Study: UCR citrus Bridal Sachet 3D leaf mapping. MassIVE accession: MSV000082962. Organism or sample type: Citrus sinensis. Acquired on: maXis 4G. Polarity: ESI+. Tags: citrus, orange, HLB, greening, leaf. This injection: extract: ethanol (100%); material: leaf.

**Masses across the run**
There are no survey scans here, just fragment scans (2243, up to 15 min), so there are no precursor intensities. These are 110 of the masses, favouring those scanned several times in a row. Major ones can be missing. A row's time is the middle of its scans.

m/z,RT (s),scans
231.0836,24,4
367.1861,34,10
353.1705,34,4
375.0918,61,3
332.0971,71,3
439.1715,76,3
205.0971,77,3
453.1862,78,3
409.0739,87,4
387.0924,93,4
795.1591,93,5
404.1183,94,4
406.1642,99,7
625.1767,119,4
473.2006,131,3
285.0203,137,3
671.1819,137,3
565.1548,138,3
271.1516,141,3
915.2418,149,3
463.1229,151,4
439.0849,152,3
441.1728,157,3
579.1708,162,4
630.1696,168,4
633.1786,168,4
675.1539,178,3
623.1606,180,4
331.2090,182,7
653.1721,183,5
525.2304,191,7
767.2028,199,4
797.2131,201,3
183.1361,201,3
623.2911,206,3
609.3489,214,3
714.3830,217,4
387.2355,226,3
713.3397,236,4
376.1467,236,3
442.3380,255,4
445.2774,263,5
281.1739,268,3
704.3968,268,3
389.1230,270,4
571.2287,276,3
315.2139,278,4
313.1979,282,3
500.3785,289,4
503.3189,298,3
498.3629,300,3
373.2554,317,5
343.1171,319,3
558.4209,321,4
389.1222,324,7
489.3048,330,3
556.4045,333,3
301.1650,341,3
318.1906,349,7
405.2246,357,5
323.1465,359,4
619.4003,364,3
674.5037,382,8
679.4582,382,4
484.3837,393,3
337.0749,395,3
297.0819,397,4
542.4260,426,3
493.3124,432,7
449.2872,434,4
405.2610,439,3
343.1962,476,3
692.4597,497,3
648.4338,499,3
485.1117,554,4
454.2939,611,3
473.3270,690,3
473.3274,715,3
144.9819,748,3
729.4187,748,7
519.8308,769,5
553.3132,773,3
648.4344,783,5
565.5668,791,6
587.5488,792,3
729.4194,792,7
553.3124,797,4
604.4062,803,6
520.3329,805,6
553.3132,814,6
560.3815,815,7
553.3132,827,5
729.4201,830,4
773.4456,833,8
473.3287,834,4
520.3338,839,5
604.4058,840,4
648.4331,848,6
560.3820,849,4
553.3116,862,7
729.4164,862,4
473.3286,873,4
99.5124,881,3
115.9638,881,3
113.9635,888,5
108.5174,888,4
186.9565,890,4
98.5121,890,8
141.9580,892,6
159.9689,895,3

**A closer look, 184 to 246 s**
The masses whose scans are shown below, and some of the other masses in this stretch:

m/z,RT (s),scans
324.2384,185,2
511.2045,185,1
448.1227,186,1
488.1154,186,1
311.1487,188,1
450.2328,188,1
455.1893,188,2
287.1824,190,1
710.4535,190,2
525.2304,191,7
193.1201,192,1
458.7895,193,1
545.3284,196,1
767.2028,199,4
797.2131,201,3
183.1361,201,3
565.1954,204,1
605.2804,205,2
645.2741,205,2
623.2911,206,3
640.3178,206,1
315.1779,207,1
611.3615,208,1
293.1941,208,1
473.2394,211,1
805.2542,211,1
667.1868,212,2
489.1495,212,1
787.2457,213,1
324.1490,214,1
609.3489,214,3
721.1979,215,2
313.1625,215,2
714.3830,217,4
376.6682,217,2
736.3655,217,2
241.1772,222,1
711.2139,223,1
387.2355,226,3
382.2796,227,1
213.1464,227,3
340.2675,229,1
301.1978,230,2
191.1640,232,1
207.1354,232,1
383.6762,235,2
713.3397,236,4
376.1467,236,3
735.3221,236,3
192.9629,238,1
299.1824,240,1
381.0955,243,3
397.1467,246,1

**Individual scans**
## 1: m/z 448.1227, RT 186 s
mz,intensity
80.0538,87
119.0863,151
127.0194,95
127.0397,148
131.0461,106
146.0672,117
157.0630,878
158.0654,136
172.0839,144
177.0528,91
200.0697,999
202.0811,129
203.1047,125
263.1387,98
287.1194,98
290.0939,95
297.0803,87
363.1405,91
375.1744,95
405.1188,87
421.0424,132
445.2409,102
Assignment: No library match. No formula scored well.

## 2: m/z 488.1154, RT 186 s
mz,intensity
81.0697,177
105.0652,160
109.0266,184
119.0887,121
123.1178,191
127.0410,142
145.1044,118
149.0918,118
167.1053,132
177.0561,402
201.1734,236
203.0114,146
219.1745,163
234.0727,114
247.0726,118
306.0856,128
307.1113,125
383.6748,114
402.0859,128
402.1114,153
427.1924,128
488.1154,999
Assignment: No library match. No formula scored well. Losses from the precursor: C3H2O3 to 402.1114. Fragments with one fitting formula: 123.1178 C9H15+, 81.0697 C6H9+.

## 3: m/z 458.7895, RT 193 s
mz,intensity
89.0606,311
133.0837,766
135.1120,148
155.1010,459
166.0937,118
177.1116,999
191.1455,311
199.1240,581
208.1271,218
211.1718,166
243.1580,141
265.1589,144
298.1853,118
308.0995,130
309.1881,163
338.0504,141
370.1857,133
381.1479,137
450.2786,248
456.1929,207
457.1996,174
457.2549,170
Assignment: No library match. No formula scored well. Fragments with one fitting formula: 89.0606 C4H9O2+.

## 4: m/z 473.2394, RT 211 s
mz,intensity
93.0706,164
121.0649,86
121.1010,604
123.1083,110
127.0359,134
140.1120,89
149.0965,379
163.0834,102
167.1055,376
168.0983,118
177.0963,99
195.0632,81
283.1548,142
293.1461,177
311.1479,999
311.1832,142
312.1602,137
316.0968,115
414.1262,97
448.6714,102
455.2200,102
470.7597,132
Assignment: Tentative composition C23H37O10+. This scan alone may not settle the call.
Peak assignments: 311.1832: C17H27O5+; 311.1479: C16H23O6+; 283.1548: C15H23O5+; 195.0632: C10H11O4+; 167.1055: C10H15O2+; 149.0965: C10H13O+; 121.1010: C9H13+; 121.0649: C8H9O+; 93.0706: C7H9+

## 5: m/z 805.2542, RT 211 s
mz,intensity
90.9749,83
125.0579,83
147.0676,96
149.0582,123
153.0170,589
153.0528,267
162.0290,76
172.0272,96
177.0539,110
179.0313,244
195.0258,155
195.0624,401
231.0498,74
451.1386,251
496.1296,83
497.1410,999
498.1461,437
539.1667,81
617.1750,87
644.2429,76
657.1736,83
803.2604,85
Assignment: Tentative composition C38H45O19+.
Peak assignments: 657.1736: C32H33O15+; 497.1410: C26H25O10+; 231.0498: C9H11O7+; 177.0539: C10H9O3+; 153.0528: C8H9O3+; 153.0170: C7H5O4+; 149.0582: C9H9O2+; 125.0579: C7H9O2+

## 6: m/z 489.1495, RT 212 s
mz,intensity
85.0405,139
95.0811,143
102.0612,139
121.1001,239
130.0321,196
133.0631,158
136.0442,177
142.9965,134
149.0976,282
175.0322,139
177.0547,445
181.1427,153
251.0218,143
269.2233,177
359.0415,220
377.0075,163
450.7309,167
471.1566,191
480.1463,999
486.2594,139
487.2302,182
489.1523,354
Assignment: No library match. No formula scored well. Fragments with one fitting formula: 142.9965 C5H3O5+, 85.0405 C3H5N2O+.

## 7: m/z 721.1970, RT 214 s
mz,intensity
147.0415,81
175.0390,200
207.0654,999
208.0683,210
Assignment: Tentative composition C33H37O18+.
Peak assignments: 207.0654: C11H11O4+; 175.0390: C10H7O3+

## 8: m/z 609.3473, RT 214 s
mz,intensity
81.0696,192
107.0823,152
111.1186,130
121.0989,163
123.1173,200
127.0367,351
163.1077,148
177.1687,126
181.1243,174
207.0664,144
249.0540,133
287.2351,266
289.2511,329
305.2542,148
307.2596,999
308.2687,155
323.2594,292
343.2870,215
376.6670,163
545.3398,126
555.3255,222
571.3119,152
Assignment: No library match. No formula scored well. Fragments with one fitting formula: 123.1173 C9H15+, 81.0696 C6H9+.

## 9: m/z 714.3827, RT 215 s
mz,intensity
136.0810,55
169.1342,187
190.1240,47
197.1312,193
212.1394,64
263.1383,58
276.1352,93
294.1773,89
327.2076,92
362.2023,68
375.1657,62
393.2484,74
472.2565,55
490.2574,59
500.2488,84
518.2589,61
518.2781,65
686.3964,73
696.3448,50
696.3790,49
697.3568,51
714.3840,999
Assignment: Tentative composition C35H52N7O9+. This scan alone may not settle the call.
Peak assignments: 714.3840: C35H52N7O9+ precursor; 697.3568: C35H49N6O9+ loss of NH3; 362.2023: C14H28N5O6+; 263.1383: C14H19N2O3+; 212.1394: C10H18N3O2+; 197.1312: C15H17+; 169.1342: C9H17N2O+

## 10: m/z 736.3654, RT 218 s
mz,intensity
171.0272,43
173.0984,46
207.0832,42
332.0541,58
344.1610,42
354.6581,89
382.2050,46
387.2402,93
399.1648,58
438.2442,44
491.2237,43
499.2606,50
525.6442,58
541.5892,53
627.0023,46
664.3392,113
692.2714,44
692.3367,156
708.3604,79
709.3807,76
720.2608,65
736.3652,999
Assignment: Likely formula C35H51N7O9 ([M+Na]+, ion C35H51N7NaO9+). Class: Carboxylic acids and derivatives. This ion alone may not settle the call.

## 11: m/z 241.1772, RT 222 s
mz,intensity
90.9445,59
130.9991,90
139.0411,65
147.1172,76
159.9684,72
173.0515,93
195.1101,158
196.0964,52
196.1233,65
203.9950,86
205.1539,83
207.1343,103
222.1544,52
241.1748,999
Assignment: Composition C12H26NaO3+; not identified further. This ion alone may not settle the call.

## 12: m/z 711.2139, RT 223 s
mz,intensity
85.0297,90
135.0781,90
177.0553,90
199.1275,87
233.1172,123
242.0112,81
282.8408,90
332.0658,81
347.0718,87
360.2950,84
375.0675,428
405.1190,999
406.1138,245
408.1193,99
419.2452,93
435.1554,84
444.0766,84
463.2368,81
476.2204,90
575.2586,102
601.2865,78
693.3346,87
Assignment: Tentative composition C32H39O18+. This scan alone may not settle the call.
Peak assignments: 435.1554: C29H23O4+; 419.2452: C24H35O6+; 375.0675: C18H15O9+; 233.1172: C14H17O3+; 177.0553: C10H9O3+

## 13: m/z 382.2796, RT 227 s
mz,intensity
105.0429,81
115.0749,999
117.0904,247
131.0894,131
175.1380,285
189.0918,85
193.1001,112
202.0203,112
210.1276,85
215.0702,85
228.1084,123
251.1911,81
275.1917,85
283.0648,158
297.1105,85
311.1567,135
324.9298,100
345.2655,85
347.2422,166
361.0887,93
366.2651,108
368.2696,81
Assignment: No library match. Formula candidates: C18H40NO7+, score 0.22. Losses from the precursor: H2O + NH3 to 347.2422.

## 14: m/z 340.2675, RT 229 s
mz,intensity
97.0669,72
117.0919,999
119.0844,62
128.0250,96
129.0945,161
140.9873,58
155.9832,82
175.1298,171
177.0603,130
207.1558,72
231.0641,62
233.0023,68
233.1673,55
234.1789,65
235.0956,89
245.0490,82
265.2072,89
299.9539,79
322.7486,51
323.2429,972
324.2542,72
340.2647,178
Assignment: Likely formula C16H34O6 ([M+NH4]+, ion C16H38NO6+). This scan alone may not settle the call.
Peak assignments: 340.2647: C16H38NO6+ precursor; 323.2429: C16H35O6+ loss of NH3; 119.0844: C9H11+; 117.0919: C6H13O2+
Candidates for C16H34O6 [M+NH4]+, with the chance of each: COCC(C)OCC(C)OCC(C)OCC(C)OCC(C)O: 0.15; COCCCOCCCOCCCOCCCOCCCO (in silico): 0.12; COC(C)COC(C)COC(C)COC(C)COC(C)CO: 0.11; something else: 0.62

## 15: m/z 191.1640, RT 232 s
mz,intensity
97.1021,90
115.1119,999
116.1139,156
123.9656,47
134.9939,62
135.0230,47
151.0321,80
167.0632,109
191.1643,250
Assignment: Tentative composition C10H23O3+.
Peak assignments: 191.1643: C10H23O3+ precursor; 115.1119: C7H15O+ loss of C3H8O2; 97.1021: C7H13+
Candidates for C10H22O3 [M+H]+, with the chance of each: 1-(1-butoxypropan-2-yloxy)propan-2-ol, CCCCOCC(C)OCC(C)O: 0.13; something else: 0.87

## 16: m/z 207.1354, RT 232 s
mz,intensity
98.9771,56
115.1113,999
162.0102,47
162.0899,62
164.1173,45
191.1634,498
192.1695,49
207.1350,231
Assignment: Likely formula C11H20O2 ([M+Na]+, ion C11H20NaO2+). This ion alone may not settle the call.
Peak assignments: 207.1350: C11H20NaO2+ precursor; 115.1113: C7H15O+ loss of C4H5NaO

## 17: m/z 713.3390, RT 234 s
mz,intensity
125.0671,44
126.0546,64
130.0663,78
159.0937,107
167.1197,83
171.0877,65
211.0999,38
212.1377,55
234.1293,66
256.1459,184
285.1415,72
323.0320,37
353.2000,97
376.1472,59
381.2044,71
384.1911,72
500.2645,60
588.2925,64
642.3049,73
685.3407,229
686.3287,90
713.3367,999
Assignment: Likely formula C37H44N8O7 ([M+H]+, ion C37H45N8O7+). This scan alone may not settle the call.
Peak assignments: 713.3367: C37H45N8O7+ precursor; 686.3287: C36H44N7O7+ loss of HCN; 685.3407: C36H45N8O6+ loss of CO; 642.3049: C34H40N7O6+ loss of C3H5NO; 212.1377: C10H18N3O2+; 171.0877: C6H11N4O2+; 126.0546: C6H8NO2+
Candidates for C37H44N8O7 [M+H]+, with the chance of each: CC1NC(=O)CNC(=O)CNC(=O)C(Cc2ccccc2)NC(=O)C(Cc2c[nH]c3ccccc23)NC(=O)C2CCCN2C(=O)C2CCCN2C1=O (in silico): 0.19; something else: 0.81

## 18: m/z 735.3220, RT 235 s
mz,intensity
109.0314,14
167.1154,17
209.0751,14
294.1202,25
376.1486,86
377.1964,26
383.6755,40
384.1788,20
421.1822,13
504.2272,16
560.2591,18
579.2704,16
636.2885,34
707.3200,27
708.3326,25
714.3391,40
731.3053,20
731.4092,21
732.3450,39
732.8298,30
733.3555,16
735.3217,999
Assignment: Elutes with scan 17, and together they fit one molecule, C37H44N8O7, as [M+H]+ there and [M+Na]+ here. [M+Na]+ of C37H44N8O7; a weak lead is Citrusin II, CC1NC(=O)C2CCCN2C(=O)CNC(=O)CNC(=O)C(Cc2c[nH]c3ccccc23)NC(=O)C(Cc2ccccc2)NC(=O)C2CCCN2C1=O or something close to it. This scan alone may not settle the call.
Peak assignments: 735.3217: C37H44N8NaO7+ precursor; 707.3200: C36H44N8NaO6+ loss of CO; 167.1154: C7H16N2NaO+

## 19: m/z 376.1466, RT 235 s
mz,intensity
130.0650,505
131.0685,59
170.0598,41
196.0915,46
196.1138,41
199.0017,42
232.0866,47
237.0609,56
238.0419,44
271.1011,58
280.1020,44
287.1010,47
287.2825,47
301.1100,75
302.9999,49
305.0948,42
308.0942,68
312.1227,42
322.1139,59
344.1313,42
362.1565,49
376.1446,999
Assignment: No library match. No formula scored well. Losses from the precursor: 3 H2O to 322.1139. Fragments with one fitting formula: 130.0650 C9H8N+.

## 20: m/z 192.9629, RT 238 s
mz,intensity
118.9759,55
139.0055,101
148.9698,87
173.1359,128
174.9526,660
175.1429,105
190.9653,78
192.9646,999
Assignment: Tentative composition C7H5Cl2O2+. The selected precursor is its M+2 isotope peak.

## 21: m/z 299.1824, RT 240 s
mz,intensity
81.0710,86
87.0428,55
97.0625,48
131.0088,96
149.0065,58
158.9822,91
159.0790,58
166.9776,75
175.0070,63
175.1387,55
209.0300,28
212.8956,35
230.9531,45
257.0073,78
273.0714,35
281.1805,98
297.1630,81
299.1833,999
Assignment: Tentative composition C16H27O5+. This scan alone may not settle the call.

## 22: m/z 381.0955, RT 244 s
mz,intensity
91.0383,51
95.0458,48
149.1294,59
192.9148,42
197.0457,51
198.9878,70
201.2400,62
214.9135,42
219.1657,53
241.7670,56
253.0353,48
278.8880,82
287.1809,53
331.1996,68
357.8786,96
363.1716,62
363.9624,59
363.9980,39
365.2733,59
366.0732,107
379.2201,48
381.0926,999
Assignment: Tentative composition C19H18NaO7+. This scan alone may not settle the call.

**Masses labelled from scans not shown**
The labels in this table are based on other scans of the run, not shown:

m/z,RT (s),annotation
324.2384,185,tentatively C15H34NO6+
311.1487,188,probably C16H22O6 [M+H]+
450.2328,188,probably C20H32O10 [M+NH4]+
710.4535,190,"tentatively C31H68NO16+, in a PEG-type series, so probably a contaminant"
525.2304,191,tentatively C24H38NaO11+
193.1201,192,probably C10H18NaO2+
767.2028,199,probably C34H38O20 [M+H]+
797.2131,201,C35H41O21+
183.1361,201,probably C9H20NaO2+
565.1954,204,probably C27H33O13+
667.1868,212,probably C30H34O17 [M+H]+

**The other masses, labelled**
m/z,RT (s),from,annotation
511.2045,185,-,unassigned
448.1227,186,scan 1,unassigned
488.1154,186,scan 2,unassigned
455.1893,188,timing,probably [M+Na]+ of the molecule that gives 450.2328 (C20H32O10)
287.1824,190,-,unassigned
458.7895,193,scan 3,unassigned
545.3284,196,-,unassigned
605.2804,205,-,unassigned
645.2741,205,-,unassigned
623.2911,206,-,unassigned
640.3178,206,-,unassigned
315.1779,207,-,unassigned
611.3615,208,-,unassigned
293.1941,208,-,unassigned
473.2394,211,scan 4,tentatively C23H37O10+
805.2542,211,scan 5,tentatively C38H45O19+
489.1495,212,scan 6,unassigned
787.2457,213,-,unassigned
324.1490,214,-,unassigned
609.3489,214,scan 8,unassigned
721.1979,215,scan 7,tentatively C33H37O18+
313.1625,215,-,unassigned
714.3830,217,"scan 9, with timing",probably [M+H]+ of the molecule that gives 736.3655 (C35H51N7O9)
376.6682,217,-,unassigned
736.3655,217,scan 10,probably C35H51N7O9 [M+Na]+
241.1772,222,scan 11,probably C12H26NaO3+
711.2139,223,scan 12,tentatively C32H39O18+
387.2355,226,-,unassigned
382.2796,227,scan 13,unassigned
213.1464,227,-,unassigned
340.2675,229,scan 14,probably C16H34O6 [M+NH4]+
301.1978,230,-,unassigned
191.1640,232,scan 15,tentatively C10H23O3+
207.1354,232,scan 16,probably C11H20O2 [M+Na]+
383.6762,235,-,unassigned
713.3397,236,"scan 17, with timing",probably [M+H]+ of the molecule that gives 735.3221 (tentatively Citrusin II or an isomer)
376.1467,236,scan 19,unassigned
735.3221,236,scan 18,"tentatively Citrusin II or an isomer, C37H44N8O7 [M+Na]+"
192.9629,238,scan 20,perhaps an isotope peak of C7H5Cl2O2+
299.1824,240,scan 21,tentatively C16H27O5+
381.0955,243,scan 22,tentatively C19H18NaO7+
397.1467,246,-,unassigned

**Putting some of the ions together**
- At 188 s, 2 masses probably come from one molecule, C20H32O10: 450.2328 [M+NH4]+ and 455.1893 [M+Na]+.
- At 217 s, 2 masses probably come from one molecule, C35H51N7O9: 736.3655 [M+Na]+ and 714.3830 [M+H]+.
- At 236 s, 2 masses probably come from one molecule, tentatively Citrusin II or an isomer (C37H44N8O7): 735.3221 [M+Na]+ and 713.3397 [M+H]+.